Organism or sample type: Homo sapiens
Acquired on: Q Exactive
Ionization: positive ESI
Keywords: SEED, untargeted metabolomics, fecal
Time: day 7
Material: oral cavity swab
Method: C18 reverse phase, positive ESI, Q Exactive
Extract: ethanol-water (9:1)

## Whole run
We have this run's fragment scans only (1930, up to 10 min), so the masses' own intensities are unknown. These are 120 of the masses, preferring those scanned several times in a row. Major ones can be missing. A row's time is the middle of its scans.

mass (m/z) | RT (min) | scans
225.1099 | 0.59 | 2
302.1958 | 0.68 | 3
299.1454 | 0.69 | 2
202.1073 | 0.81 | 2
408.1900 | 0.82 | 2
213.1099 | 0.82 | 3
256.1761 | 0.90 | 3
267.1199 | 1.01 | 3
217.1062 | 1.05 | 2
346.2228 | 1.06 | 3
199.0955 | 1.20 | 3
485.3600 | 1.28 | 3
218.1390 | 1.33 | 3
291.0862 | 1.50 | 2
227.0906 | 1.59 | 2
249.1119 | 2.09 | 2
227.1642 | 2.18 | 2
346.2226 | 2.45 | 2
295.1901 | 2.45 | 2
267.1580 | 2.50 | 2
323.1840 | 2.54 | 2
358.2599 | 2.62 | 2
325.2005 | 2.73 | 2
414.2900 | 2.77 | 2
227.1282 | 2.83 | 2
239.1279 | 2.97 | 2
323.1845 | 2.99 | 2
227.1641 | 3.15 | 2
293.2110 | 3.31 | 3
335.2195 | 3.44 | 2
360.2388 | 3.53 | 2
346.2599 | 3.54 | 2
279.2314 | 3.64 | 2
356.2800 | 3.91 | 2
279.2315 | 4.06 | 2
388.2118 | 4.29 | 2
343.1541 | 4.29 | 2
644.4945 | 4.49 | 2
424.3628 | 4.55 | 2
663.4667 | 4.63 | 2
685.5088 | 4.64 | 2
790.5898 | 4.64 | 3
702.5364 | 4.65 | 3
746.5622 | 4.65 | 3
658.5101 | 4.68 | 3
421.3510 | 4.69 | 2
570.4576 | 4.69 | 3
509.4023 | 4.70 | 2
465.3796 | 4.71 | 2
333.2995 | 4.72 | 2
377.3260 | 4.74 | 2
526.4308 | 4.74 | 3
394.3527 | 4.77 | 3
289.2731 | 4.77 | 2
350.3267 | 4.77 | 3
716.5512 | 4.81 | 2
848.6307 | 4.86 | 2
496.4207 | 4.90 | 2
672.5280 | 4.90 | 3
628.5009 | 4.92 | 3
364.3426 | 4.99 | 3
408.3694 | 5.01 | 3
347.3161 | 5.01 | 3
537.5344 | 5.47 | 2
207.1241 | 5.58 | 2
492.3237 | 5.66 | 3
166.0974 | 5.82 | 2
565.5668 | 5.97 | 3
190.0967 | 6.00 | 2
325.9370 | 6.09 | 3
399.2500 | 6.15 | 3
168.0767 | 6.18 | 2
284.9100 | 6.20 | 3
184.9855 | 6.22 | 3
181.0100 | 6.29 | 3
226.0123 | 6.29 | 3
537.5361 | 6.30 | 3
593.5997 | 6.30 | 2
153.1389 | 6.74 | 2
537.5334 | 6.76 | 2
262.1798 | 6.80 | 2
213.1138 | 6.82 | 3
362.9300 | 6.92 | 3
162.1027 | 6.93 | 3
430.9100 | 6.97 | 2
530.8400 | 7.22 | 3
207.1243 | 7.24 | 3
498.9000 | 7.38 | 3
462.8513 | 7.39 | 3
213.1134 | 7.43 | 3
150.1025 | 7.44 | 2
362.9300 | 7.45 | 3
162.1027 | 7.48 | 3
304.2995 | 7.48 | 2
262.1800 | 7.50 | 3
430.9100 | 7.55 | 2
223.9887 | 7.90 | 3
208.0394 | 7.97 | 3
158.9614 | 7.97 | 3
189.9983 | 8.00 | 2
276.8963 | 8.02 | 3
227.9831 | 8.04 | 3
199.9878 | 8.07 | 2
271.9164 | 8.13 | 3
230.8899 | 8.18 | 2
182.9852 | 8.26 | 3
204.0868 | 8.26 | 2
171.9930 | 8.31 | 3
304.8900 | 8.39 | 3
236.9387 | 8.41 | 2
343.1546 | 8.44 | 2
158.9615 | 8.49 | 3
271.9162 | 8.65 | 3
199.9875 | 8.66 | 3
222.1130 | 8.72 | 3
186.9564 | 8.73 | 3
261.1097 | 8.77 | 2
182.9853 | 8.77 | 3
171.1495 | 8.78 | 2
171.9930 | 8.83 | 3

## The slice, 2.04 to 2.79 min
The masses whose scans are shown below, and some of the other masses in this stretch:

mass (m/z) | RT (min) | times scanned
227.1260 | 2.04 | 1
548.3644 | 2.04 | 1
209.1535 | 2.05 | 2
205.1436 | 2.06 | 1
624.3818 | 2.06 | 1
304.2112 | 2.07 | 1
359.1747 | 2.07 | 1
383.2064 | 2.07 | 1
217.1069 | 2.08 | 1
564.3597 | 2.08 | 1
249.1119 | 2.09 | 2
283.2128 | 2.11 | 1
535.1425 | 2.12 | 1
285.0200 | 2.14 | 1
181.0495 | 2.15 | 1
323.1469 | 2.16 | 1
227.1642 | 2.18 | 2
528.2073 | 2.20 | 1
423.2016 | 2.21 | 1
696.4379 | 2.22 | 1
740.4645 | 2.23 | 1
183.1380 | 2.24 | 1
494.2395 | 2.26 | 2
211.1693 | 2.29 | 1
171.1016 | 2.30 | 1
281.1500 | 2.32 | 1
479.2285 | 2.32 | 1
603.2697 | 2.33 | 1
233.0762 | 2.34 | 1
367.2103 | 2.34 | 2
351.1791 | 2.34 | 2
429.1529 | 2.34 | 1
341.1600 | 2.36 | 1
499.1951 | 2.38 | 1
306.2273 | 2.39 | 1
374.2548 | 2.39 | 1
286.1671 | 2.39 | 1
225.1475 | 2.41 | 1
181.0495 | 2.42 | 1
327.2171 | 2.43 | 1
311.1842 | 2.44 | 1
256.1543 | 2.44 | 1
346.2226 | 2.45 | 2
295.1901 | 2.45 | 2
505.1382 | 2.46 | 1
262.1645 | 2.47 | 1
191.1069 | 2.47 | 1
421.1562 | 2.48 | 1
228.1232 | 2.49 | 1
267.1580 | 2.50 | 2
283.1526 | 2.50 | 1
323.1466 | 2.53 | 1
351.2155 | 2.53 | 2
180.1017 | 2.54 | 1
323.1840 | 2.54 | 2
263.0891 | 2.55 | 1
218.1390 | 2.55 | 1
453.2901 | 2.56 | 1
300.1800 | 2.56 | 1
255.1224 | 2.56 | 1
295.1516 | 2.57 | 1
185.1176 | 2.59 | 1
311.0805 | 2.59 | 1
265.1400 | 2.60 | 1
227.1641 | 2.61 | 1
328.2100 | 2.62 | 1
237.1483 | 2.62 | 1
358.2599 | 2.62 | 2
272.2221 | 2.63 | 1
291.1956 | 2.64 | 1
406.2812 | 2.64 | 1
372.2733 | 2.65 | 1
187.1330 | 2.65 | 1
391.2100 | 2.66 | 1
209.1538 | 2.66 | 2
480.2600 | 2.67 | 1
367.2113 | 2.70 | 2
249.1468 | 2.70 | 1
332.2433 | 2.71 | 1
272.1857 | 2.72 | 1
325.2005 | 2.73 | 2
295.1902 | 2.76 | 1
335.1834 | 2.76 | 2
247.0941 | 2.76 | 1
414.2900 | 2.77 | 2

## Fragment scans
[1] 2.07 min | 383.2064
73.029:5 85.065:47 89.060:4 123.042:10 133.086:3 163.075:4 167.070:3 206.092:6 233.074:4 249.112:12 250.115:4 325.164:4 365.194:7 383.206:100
Best ion formula, uncertain: C18H32NaO7+. This scan alone may not settle the call.
Peaks:
- 73.029 C3H5O2+
- 85.065 C5H9O+
- 89.060 C4H9O2+
- 123.042 C5H8NaO2+
- 133.086 C6H13O3+
- 163.075 C10H11O2+
- 167.070 C9H11O3+
- 365.194 C18H30NaO6+ (H2O lost)
- 383.206 precursor

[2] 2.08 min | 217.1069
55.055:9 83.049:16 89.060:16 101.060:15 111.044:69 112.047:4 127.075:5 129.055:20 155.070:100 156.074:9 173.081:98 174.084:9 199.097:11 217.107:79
[M+H]+ of C10H16O5; best candidate, uncertain: Lactone G (AA-DEG), O=C1CCCCC(=O)OCCOCCO1.
Structure candidates for C10H16O5 [M+H]+, most likely first:
- 0.63 Lactone G (AA-DEG), O=C1CCCCC(=O)OCCOCCO1
- 0.37 none of these
Peaks:
- 55.055 C4H7+ (C6H10O5 lost)
- 83.049 C5H7O+ (C5H10O4 lost)
- 89.060 C4H9O2+ (C6H8O3 lost)
- 101.060 C5H9O2+ (C5H8O3 lost)
- 111.044 C6H7O2+ (C4H10O3 lost)
- 127.075 C7H11O2+ (C3H6O3 lost)
- 129.055 C6H9O3+ (C4H8O2 lost)
- 155.070 C8H11O3+ (C2H6O2 lost)
- 173.081 C8H13O4+ (C2H4O lost)
- 199.097 C10H15O4+ (H2O lost)
- 217.107 precursor

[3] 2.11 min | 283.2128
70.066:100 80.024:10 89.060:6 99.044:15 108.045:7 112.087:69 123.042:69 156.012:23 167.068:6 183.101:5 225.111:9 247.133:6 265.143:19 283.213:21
By mass alone: 80.024 C3H2N3+, 70.066 C4H8N+. Commonly read as 70.066 (proline immonium), though other structures fit.

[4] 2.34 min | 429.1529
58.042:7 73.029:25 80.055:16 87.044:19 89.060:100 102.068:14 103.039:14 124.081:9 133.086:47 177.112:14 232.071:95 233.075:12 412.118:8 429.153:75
Likely formula C21H26O8 ([M+Na]+, ion C21H26NaO8+).
Structure candidates for C21H26O8 [M+Na]+, most likely first:
- 0.47 COc1cc(C(O)C(CO)Oc2c(OC)cc(C=CCO)cc2OC)ccc1O
- 0.53 none of these
Peaks:
- 73.029 C3H5O2+
- 87.044 C4H7O2+
- 89.060 C4H9O2+
- 103.039 C4H7O3+
- 133.086 C6H13O3+
- 177.112 C8H17O4+
- 232.071 C11H13NaO4+•
- 429.153 precursor

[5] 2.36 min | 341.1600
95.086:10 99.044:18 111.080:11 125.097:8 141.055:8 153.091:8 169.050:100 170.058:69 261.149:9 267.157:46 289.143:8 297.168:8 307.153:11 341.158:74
By mass alone: 125.097 C8H13O+, 95.086 C7H11+.

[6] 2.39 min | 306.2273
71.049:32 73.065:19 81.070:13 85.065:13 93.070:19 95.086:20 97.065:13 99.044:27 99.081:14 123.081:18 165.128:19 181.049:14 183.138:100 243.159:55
Best ion formula, uncertain: C15H32NO5+. Another ion of the same compound would help confirm this.
Peaks:
- 71.049 C4H7O+
- 73.065 C4H9O+
- 81.070 C6H9+
- 85.065 C5H9O+
- 93.070 C7H9+
- 95.086 C7H11+
- 97.065 C6H9O+
- 99.044 C5H7O2+
- 99.081 C6H11O+
- 123.081 C8H11O+
- 165.128 C11H17O+
- 243.159 C13H23O4+

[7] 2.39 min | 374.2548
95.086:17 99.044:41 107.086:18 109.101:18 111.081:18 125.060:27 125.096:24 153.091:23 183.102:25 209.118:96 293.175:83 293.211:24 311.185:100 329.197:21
Likely formula C19H32O6 ([M+NH4]+, ion C19H36NO6+).
Peaks:
- 95.086 C7H11+
- 99.044 C5H7O2+
- 107.086 C8H11+
- 109.101 C8H13+
- 111.081 C7H11O+
- 125.060 C7H9O2+
- 125.096 C8H13O+
- 153.091 C9H13O2+
- 183.102 C10H15O3+ (C9H21NO3 lost)
- 293.175 C17H25O4+
- 293.211 C18H29O3+
- 311.185 C17H27O5+
- 329.197 C17H29O6+ (C2H7N lost)

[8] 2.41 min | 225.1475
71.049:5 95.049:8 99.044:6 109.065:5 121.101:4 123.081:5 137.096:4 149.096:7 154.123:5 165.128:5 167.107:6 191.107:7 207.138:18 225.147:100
Precursor loses H2O to 207.138, C2H4O2 to 165.128. By mass alone: 121.101 C9H13+, 71.049 C4H7O+.

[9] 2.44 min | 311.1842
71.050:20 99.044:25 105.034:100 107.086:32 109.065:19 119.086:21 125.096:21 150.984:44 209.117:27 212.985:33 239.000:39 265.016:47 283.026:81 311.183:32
Likely formula C17H26O5 ([M+H]+, ion C17H27O5+). This scan alone may not settle the call.
Peaks:
- 71.050 C4H7O+
- 99.044 C5H7O2+
- 105.034 C7H5O+
- 107.086 C8H11+
- 109.065 C7H9O+
- 119.086 C9H11+ (C8H16O5 lost)
- 125.096 C8H13O+ (C9H14O4 lost)
- 209.117 C12H17O3+ (C5H10O2 lost)
- 311.183 precursor

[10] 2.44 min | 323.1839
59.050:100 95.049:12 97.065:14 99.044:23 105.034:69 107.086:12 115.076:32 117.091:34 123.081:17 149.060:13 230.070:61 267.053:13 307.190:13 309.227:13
The ion is C18H27O5+. This scan alone may not settle the call.
Peaks:
- 59.050 C3H7O+
- 95.049 C6H7O+
- 97.065 C6H9O+
- 99.044 C5H7O2+
- 105.034 C7H5O+
- 107.086 C8H11+
- 115.076 C6H11O2+
- 117.091 C6H13O2+
- 123.081 C8H11O+
- 149.060 C9H9O2+ (C9H18O3 lost)

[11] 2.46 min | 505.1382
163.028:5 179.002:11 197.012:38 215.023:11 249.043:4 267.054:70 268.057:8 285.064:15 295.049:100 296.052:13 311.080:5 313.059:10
Formula candidates: C22H25N4O8S+ 0.09.

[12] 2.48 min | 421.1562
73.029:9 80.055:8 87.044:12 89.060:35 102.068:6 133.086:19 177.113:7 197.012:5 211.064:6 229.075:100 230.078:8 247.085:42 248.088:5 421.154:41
By mass alone: 89.060 C4H9O2+, 87.044 C4H7O2+, 73.029 C3H5O2+. Commonly read as 89.060 (polyethylene glycol unit), though other structures fit.

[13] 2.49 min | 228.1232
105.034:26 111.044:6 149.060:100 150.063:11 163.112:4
Likely 2-(2-Hydroxyethoxy)ethyl benzoate, O=C(OCCOCCO)c1ccccc1 (C11H14O4, [M+NH4]+). Likely class: Benzene and substituted derivatives.
Structure candidates for C11H14O4 [M+NH4]+, most likely first:
- 0.80 2-(2-Hydroxyethoxy)ethyl benzoate, O=C(OCCOCCO)c1ccccc1
- 0.20 none of these
Peaks:
- 105.034 C7H5O+ benzoyl
- 111.044 C6H7O2+ (C5H11NO2 lost)
- 149.060 C9H9O2+ (piece *CCOC(=O)c1ccccc1)

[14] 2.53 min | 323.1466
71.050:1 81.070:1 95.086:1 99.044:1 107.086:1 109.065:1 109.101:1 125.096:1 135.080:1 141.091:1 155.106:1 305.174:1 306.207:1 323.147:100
The ion is C15H24NaO6+. Another ion of the same compound would help confirm this.
Peaks:
- 71.050 C4H7O+
- 81.070 C6H9+
- 95.086 C7H11+
- 99.044 C5H7O2+
- 107.086 C8H11+
- 109.065 C7H9O+
- 109.101 C8H13+
- 125.096 C8H13O+ (C7H11NaO5 lost)
- 135.080 C9H11O+ (C6H13NaO5 lost)
- 141.091 C8H13O2+ (C7H11NaO4 lost)
- 155.106 C9H15O2+ (C6H9NaO4 lost)
- 323.147 precursor

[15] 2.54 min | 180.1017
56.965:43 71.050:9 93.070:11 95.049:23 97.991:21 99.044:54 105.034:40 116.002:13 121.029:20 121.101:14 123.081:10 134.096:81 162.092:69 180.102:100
Likely formula C10H13NO2 ([M+H]+, ion C10H14NO2+).
Peaks:
- 71.050 C4H7O+ (C6H7NO lost)
- 93.070 C7H9+ (C3H5NO2 lost)
- 95.049 C6H7O+ (C4H7NO lost)
- 99.044 C5H7O2+ (C5H7N lost)
- 105.034 C7H5O+ (C3H9NO lost)
- 121.029 C7H5O2+ (C3H9N lost)
- 121.101 C9H13+ (CHNO2 lost)
- 123.081 C8H11O+ (C2H3NO lost)
- 134.096 C9H12N+ (CH2O2 lost)
- 162.092 C10H12NO+ (H2O lost)
- 180.102 precursor

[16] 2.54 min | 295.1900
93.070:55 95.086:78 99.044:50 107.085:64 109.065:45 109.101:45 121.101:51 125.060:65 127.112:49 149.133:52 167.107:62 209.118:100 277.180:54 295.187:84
The ion is C17H27O4+.
Peaks:
- 93.070 C7H9+
- 95.086 C7H11+
- 99.044 C5H7O2+ (C12H20O2 lost)
- 107.085 C8H11+ (C9H16O4 lost)
- 109.065 C7H9O+ (C10H18O3 lost)
- 109.101 C8H13+ (C9H14O4 lost)
- 121.101 C9H13+ (C8H14O4 lost)
- 125.060 C7H9O2+ (C10H18O2 lost)
- 127.112 C8H15O+ (C9H12O3 lost)
- 149.133 C11H17+ (C6H10O4 lost)
- 167.107 C10H15O2+ (C7H12O2 lost)
- 209.118 C12H17O3+ (C5H10O lost)
- 277.180 C17H25O3+ (H2O lost)
- 295.187 precursor

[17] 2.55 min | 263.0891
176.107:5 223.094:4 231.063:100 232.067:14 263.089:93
Likely formula C12H16O5 ([M+Na]+, ion C12H16NaO5+).
Peaks:
- 231.063 C11H12NaO4+ (CH4O lost)
- 263.089 precursor

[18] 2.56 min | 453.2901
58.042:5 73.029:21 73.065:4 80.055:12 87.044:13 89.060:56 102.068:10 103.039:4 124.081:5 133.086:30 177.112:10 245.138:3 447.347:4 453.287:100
By mass alone: 103.039 C4H7O3+, 89.060 C4H9O2+, 87.044 C4H7O2+, 73.065 C4H9O+, 73.029 C3H5O2+. Commonly read as 89.060 (polyethylene glycol unit), though other structures fit.

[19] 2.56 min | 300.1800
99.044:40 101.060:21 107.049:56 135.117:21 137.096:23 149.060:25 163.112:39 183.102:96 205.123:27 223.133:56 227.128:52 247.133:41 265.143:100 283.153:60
Likely formula C15H22O5 ([M+NH4]+, ion C15H26NO5+).
Peaks:
- 99.044 C5H7O2+
- 101.060 C5H9O2+ (C10H17NO3 lost)
- 107.049 C7H7O+ (C8H19NO4 lost)
- 135.117 C10H15+ (C5H11NO5 lost)
- 137.096 C9H13O+ (C6H13NO4 lost)
- 149.060 C9H9O2+
- 163.112 C11H15O+ (C4H11NO4 lost)
- 183.102 C10H15O3+ (C5H11NO2 lost)
- 205.123 C13H17O2+
- 223.133 C13H19O3+ (C2H7NO2 lost)
- 227.128 C12H19O4+ (C3H7NO lost)
- 247.133 C15H19O3+ (2 H2O + NH3 lost)
- 265.143 C15H21O4+ (H2O + NH3 lost)
- 283.153 C15H23O5+ (NH3 lost)

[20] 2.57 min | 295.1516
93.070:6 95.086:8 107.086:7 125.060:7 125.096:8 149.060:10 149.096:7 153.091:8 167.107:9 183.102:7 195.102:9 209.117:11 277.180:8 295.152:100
The ion is C14H24NaO5+. Another ion of the same compound would help confirm this.
Peaks:
- 93.070 C7H9+
- 95.086 C7H11+
- 107.086 C8H11+ (C6H13NaO5 lost)
- 125.060 C7H9O2+ (C7H15NaO3 lost)
- 125.096 C8H13O+ (C6H11NaO4 lost)
- 149.060 C9H9O2+
- 149.096 C10H13O+
- 153.091 C9H13O2+ (C5H11NaO3 lost)
- 167.107 C10H15O2+ (C4H9NaO3 lost)
- 183.102 C10H15O3+ (C4H9NaO2 lost)
- 195.102 C11H15O3+
- 209.117 C12H17O3+
- 295.152 precursor

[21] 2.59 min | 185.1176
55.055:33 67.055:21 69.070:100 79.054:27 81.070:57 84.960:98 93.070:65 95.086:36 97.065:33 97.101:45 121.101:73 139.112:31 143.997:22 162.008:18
Likely formula C10H16O3 ([M+H]+, ion C10H17O3+).
Structure candidates, most likely first:
- 0.07 Sebacic acid, O=C(O)CCCCCCCCC(=O)O as [M+H-H2O]+
- 0.07 oxacycloundecane-2,3-dione, O=C1CCCCCCCCOC1=O as [M+H]+
- 0.05 9-methyloxecane-2,8-dione, CC1COC(=O)CCCCCC1=O as [M+H]+
- 0.04 oxacycloundecane-2,11-dione, O=C1CCCCCCCCC(=O)O1 as [M+H]+
- 0.03 3-pentyloxane-2,6-dione, CCCCCC1CCC(=O)OC1=O as [M+H]+
- 0.74 none of these
Peaks:
- 55.055 C4H7+ (C6H10O3 lost)
- 67.055 C5H7+ (C5H10O3 lost)
- 69.070 C5H9+ (C5H8O3 lost)
- 79.054 C6H7+ (C4H10O3 lost)
- 81.070 C6H9+ (C4H8O3 lost)
- 93.070 C7H9+ (C3H8O3 lost)
- 95.086 C7H11+ (C3H6O3 lost)
- 97.065 C6H9O+ (C4H8O2 lost)
- 97.101 C7H13+ (C3H4O3 lost)
- 121.101 C9H13+ (CH2O2 + H2O lost)
- 139.112 C9H15O+ (CH2O2 lost)

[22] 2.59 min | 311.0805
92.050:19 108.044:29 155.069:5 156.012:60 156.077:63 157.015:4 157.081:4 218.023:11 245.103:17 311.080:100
[M+H]+, C12H14N4O4S, COc1cc(NS(=O)(=O)c2ccc(N)cc2)nc(OC)n1, Sulfadimethoxine [level 2] Could also be Sulfadoxine (COc1ncnc(NS(=O)(=O)c2ccc(N)cc2)c1OC).
Peaks:
- 92.050 C6H6N+
- 108.044 C6H6NO+
- 156.012 C6H6NO2S+ (C6H9N3O2 lost)
- 156.077 C6H10N3O2+ (C6H5NO2S lost)
- 218.023 C6H8N3O4S+ (C6H7N lost)
- 245.103 C12H13N4O2+ (H2O2S lost)
- 311.080 precursor

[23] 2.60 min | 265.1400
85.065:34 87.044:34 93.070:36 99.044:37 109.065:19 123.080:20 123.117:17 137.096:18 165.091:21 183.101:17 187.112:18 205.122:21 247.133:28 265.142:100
By mass alone: 123.117 C9H15+, 93.070 C7H9+, 87.044 C4H7O2+, 85.065 C5H9O+. Formula candidates: C10H21N2O6+ 0.31.

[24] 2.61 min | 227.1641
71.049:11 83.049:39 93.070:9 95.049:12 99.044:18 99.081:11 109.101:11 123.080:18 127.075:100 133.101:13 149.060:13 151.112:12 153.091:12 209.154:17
Likely formula C13H22O3 ([M+H]+, ion C13H23O3+).
Peaks:
- 71.049 C4H7O+ (C9H16O2 lost)
- 83.049 C5H7O+ (C8H16O2 lost)
- 93.070 C7H9+ (C6H14O3 lost)
- 95.049 C6H7O+ (C7H16O2 lost)
- 99.044 C5H7O2+ (C8H16O lost)
- 99.081 C6H11O+ (C7H12O2 lost)
- 109.101 C8H13+ (C5H10O3 lost)
- 123.080 C8H11O+ (C5H12O2 lost)
- 127.075 C7H11O2+ (C6H12O lost)
- 133.101 C10H13+
- 151.112 C10H15O+ (C3H8O2 lost)
- 153.091 C9H13O2+ (C4H10O lost)
- 209.154 C13H21O2+ (H2O lost)

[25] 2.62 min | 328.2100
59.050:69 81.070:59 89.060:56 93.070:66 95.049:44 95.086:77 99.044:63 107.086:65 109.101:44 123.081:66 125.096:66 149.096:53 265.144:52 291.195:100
Best ion formula, uncertain: C17H30NO5+. This scan alone may not settle the call.
Peaks:
- 59.050 C3H7O+
- 81.070 C6H9+
- 93.070 C7H9+
- 95.049 C6H7O+
- 95.086 C7H11+
- 99.044 C5H7O2+
- 107.086 C8H11+
- 109.101 C8H13+
- 123.081 C8H11O+
- 125.096 C8H13O+
- 149.096 C10H13O+ (C7H17NO4 lost)
- 265.144 C15H21O4+

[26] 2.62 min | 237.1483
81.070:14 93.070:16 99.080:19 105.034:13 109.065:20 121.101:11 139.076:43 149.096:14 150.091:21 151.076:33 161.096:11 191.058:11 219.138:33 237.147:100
The ion is C14H21O3+.
Peaks:
- 81.070 C6H9+ (C8H12O3 lost)
- 93.070 C7H9+ (C7H12O3 lost)
- 99.080 C6H11O+ (C8H10O2 lost)
- 105.034 C7H5O+ (C7H16O2 lost)
- 109.065 C7H9O+ (C7H12O2 lost)
- 121.101 C9H13+ (C5H8O3 lost)
- 139.076 C8H11O2+ (C6H10O lost)
- 149.096 C10H13O+ (C4H8O2 lost)
- 151.076 C9H11O2+ (C5H10O lost)
- 161.096 C11H13O+ (C3H8O2 lost)
- 219.138 C14H19O2+ (H2O lost)
- 237.147 precursor

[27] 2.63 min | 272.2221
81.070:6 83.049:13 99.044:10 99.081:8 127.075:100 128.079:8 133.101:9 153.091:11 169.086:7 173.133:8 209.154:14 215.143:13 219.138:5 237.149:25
Likely formula C15H26O3 ([M+NH4]+, ion C15H30NO3+).
Peaks:
- 81.070 C6H9+ (C9H21NO3 lost)
- 83.049 C5H7O+ (C10H23NO2 lost)
- 99.044 C5H7O2+ (C10H23NO lost)
- 99.081 C6H11O+ (C9H19NO2 lost)
- 127.075 C7H11O2+ (C8H19NO lost)
- 133.101 C10H13+
- 173.133 C13H17+
- 209.154 C13H21O2+

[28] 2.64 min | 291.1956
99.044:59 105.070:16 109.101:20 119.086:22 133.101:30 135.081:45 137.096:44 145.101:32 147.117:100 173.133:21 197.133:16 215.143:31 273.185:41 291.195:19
The ion is C18H27O3+.
Peaks:
- 99.044 C5H7O2+ (C13H20O lost)
- 105.070 C8H9+ (C10H18O3 lost)
- 109.101 C8H13+ (C10H14O3 lost)
- 119.086 C9H11+ (C9H16O3 lost)
- 133.101 C10H13+ (C8H14O3 lost)
- 135.081 C9H11O+ (C9H16O2 lost)
- 137.096 C9H13O+ (C9H14O2 lost)
- 145.101 C11H13+ (C7H14O3 lost)
- 147.117 C11H15+ (C7H12O3 lost)
- 173.133 C13H17+ (C5H10O3 lost)
- 197.133 C15H17+
- 215.143 C15H19O+ (C3H8O2 lost)
- 273.185 C18H25O2+ (H2O lost)
- 291.195 precursor

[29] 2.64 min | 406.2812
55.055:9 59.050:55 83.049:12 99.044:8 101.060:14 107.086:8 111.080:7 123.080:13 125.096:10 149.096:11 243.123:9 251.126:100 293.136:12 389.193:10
Best ion formula, uncertain: C20H40NO7+. This scan alone may not settle the call.

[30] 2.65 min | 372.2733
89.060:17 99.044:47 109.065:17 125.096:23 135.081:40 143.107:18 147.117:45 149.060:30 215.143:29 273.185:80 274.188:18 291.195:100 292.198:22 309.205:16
Likely formula C20H34O5 ([M+NH4]+, ion C20H38NO5+). This scan alone may not settle the call.
Peaks:
- 99.044 C5H7O2+
- 109.065 C7H9O+
- 125.096 C8H13O+
- 135.081 C9H11O+
- 143.107 C8H15O2+
- 147.117 C11H15+
- 149.060 C9H9O2+
- 273.185 C18H25O2+
- 291.195 C18H27O3+
- 309.205 C18H29O4+

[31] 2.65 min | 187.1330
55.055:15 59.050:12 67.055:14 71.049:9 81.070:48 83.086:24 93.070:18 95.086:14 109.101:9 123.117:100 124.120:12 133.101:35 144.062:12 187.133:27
Likely formula C10H18O3 ([M+H]+, ion C10H19O3+).
Peaks:
- 55.055 C4H7+ (C6H12O3 lost)
- 59.050 C3H7O+ (C7H12O2 lost)
- 67.055 C5H7+ (C5H12O3 lost)
- 71.049 C4H7O+ (C6H12O2 lost)
- 81.070 C6H9+ (C4H10O3 lost)
- 83.086 C6H11+ (C4H8O3 lost)
- 93.070 C7H9+
- 95.086 C7H11+ (C3H8O3 lost)
- 109.101 C8H13+ (C2H6O3 lost)
- 123.117 C9H15+ (CH2O2 + H2O lost)
- 133.101 C10H13+ (3 H2O lost)
- 187.133 precursor

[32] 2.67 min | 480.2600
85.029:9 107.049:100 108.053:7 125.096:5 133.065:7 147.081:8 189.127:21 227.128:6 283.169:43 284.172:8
[M+NH4]+ of C25H34O8. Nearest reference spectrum 2-[1,7-bis(4-hydroxyphenyl)heptan-3-yloxy]-6-(hydroxymethyl)oxane-3,4,5-triol, OCC1OC(OC(CCCCc2ccc(O)cc2)CCc2ccc(O)cc2)C(O)C(O)C1O; the fit is partial, so an isomer is as likely.
Peaks:
- 85.029 C4H5O2+
- 107.049 C7H7O+
- 133.065 C9H9O+
- 147.081 C10H11O+
- 189.127 C13H17O+
- 283.169 C19H23O2+ (C6H15NO6 lost)

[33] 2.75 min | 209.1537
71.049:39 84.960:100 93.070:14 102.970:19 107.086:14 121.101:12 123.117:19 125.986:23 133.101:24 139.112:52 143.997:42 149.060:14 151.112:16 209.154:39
Appears at about the same time as scan 24, and the two masses fit one molecule, C13H22O3, as [M+H]+ there and [M+H-H2O]+ here. That would make the ion C13H21O2+.
Peaks:
- 71.049 C4H7O+ (C9H14O lost)
- 93.070 C7H9+ (C6H12O2 lost)
- 107.086 C8H11+ (C5H10O2 lost)
- 121.101 C9H13+ (C4H8O2 lost)
- 123.117 C9H15+ (C4H6O2 lost)
- 133.101 C10H13+ (C3H8O2 lost)
- 139.112 C9H15O+ (C4H6O lost)
- 151.112 C10H15O+ (C3H6O lost)
- 209.154 precursor

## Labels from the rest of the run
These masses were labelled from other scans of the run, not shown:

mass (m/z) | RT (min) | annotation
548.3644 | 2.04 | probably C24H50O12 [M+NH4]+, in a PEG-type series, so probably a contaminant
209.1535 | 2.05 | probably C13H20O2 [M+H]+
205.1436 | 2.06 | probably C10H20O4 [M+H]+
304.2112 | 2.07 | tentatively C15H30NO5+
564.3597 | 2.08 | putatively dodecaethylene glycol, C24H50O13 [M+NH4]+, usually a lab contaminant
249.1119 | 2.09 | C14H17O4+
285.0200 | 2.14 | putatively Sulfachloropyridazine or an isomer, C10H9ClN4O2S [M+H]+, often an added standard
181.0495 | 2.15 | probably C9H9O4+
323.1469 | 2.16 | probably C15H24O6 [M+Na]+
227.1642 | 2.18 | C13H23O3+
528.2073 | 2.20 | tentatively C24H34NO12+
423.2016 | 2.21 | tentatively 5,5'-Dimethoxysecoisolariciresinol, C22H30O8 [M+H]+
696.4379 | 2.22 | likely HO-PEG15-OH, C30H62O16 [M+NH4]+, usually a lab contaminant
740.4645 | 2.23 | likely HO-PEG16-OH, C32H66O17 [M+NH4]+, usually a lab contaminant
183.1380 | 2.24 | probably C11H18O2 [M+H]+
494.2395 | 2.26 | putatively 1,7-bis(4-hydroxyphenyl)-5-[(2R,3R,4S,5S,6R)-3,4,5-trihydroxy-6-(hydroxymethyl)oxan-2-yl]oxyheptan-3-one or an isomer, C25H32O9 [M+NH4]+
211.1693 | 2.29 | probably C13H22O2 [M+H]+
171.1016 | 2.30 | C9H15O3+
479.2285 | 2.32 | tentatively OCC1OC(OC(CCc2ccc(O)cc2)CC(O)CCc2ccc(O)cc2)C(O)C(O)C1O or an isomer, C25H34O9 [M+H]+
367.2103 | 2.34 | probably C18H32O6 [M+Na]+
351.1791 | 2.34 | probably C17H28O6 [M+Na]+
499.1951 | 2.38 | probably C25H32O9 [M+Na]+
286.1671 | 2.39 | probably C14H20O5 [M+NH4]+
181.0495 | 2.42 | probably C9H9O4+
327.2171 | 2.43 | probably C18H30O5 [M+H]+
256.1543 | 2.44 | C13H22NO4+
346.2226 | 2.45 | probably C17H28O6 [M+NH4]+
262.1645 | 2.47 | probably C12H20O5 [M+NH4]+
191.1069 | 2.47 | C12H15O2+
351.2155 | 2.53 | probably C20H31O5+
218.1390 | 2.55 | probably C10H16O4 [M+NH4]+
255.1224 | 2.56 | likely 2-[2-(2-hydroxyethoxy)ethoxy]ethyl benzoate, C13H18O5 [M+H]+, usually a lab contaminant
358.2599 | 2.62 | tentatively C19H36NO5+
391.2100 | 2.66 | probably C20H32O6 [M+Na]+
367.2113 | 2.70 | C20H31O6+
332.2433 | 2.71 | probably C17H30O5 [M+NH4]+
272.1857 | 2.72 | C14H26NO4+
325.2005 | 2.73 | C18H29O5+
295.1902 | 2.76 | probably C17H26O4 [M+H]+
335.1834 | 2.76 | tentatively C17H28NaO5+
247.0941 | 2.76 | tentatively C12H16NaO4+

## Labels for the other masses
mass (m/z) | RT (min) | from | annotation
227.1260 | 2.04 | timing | probably [M+Na]+ of the molecule that gives 205.1436 (C10H20O4)
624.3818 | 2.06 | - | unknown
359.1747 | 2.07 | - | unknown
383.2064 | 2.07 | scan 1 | tentatively C18H32NaO7+
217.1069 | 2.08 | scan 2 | tentatively Lactone G (AA-DEG), C10H16O5 [M+H]+, usually a lab contaminant
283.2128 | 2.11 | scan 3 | unknown
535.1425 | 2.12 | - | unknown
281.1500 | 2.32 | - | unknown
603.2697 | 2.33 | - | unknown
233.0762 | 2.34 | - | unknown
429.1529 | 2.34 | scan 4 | probably C21H26O8 [M+Na]+
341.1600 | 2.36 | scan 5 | unknown
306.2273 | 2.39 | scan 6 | tentatively C15H32NO5+
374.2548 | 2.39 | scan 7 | probably C19H32O6 [M+NH4]+
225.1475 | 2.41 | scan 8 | unknown
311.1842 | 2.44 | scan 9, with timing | probably [M+H-H2O]+ of the molecule that gives 346.2226 (C17H28O6)
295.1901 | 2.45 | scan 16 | C17H27O4+
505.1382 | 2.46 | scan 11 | unknown
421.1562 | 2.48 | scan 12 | unknown
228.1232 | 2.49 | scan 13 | likely 2-(2-Hydroxyethoxy)ethyl benzoate, C11H14O4 [M+NH4]+, usually a lab contaminant
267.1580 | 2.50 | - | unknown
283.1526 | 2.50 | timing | probably [M+H]+ of the molecule that gives 300.1800 (C15H22O5)
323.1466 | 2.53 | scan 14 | probably C15H24NaO6+
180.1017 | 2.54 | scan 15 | probably C10H13NO2 [M+H]+
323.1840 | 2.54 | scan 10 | probably C18H27O5+
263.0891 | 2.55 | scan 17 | probably C12H16O5 [M+Na]+
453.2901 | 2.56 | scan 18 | unknown
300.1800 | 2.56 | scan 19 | probably C15H22O5 [M+NH4]+
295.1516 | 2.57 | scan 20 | probably C14H24NaO5+
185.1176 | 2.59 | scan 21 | probably C10H16O3 [M+H]+
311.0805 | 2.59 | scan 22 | putatively Sulfadimethoxine or an isomer, C12H14N4O4S [M+H]+, often an added standard
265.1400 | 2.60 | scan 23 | unknown
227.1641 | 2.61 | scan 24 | probably C13H22O3 [M+H]+
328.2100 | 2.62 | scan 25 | tentatively C17H30NO5+
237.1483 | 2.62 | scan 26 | C14H21O3+
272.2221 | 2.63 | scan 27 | probably C15H26O3 [M+NH4]+
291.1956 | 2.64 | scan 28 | C18H27O3+
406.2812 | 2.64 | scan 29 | tentatively C20H40NO7+
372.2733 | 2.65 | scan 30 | probably C20H34O5 [M+NH4]+
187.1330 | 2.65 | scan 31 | probably C10H18O3 [M+H]+
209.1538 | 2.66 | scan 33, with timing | probably [M+H-H2O]+ of the molecule that gives 227.1641 (C13H22O3)
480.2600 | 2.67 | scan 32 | tentatively 2-[1,7-bis(4-hydroxyphenyl)heptan-3-yloxy]-6-(hydroxymethyl)oxane-3,4,5-triol or an isomer, C25H34O8 [M+NH4]+
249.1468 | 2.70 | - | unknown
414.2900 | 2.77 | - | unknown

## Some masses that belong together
- At 2.06 min, 2 masses probably come from one molecule, C10H20O4: 205.1436 [M+H]+ and 227.1260 [M+Na]+.
- At 2.45 min, 2 masses probably come from one molecule, C17H28O6: 346.2226 [M+NH4]+ and 311.1842 [M+H-H2O]+.
- At 2.56 min, 2 masses probably come from one molecule, C15H22O5: 300.1800 [M+NH4]+ and 283.1526 [M+H]+.
- At 2.61 min, 2 masses probably come from one molecule, C13H22O3: 227.1641 [M+H]+ and 209.1538 [M+H-H2O]+.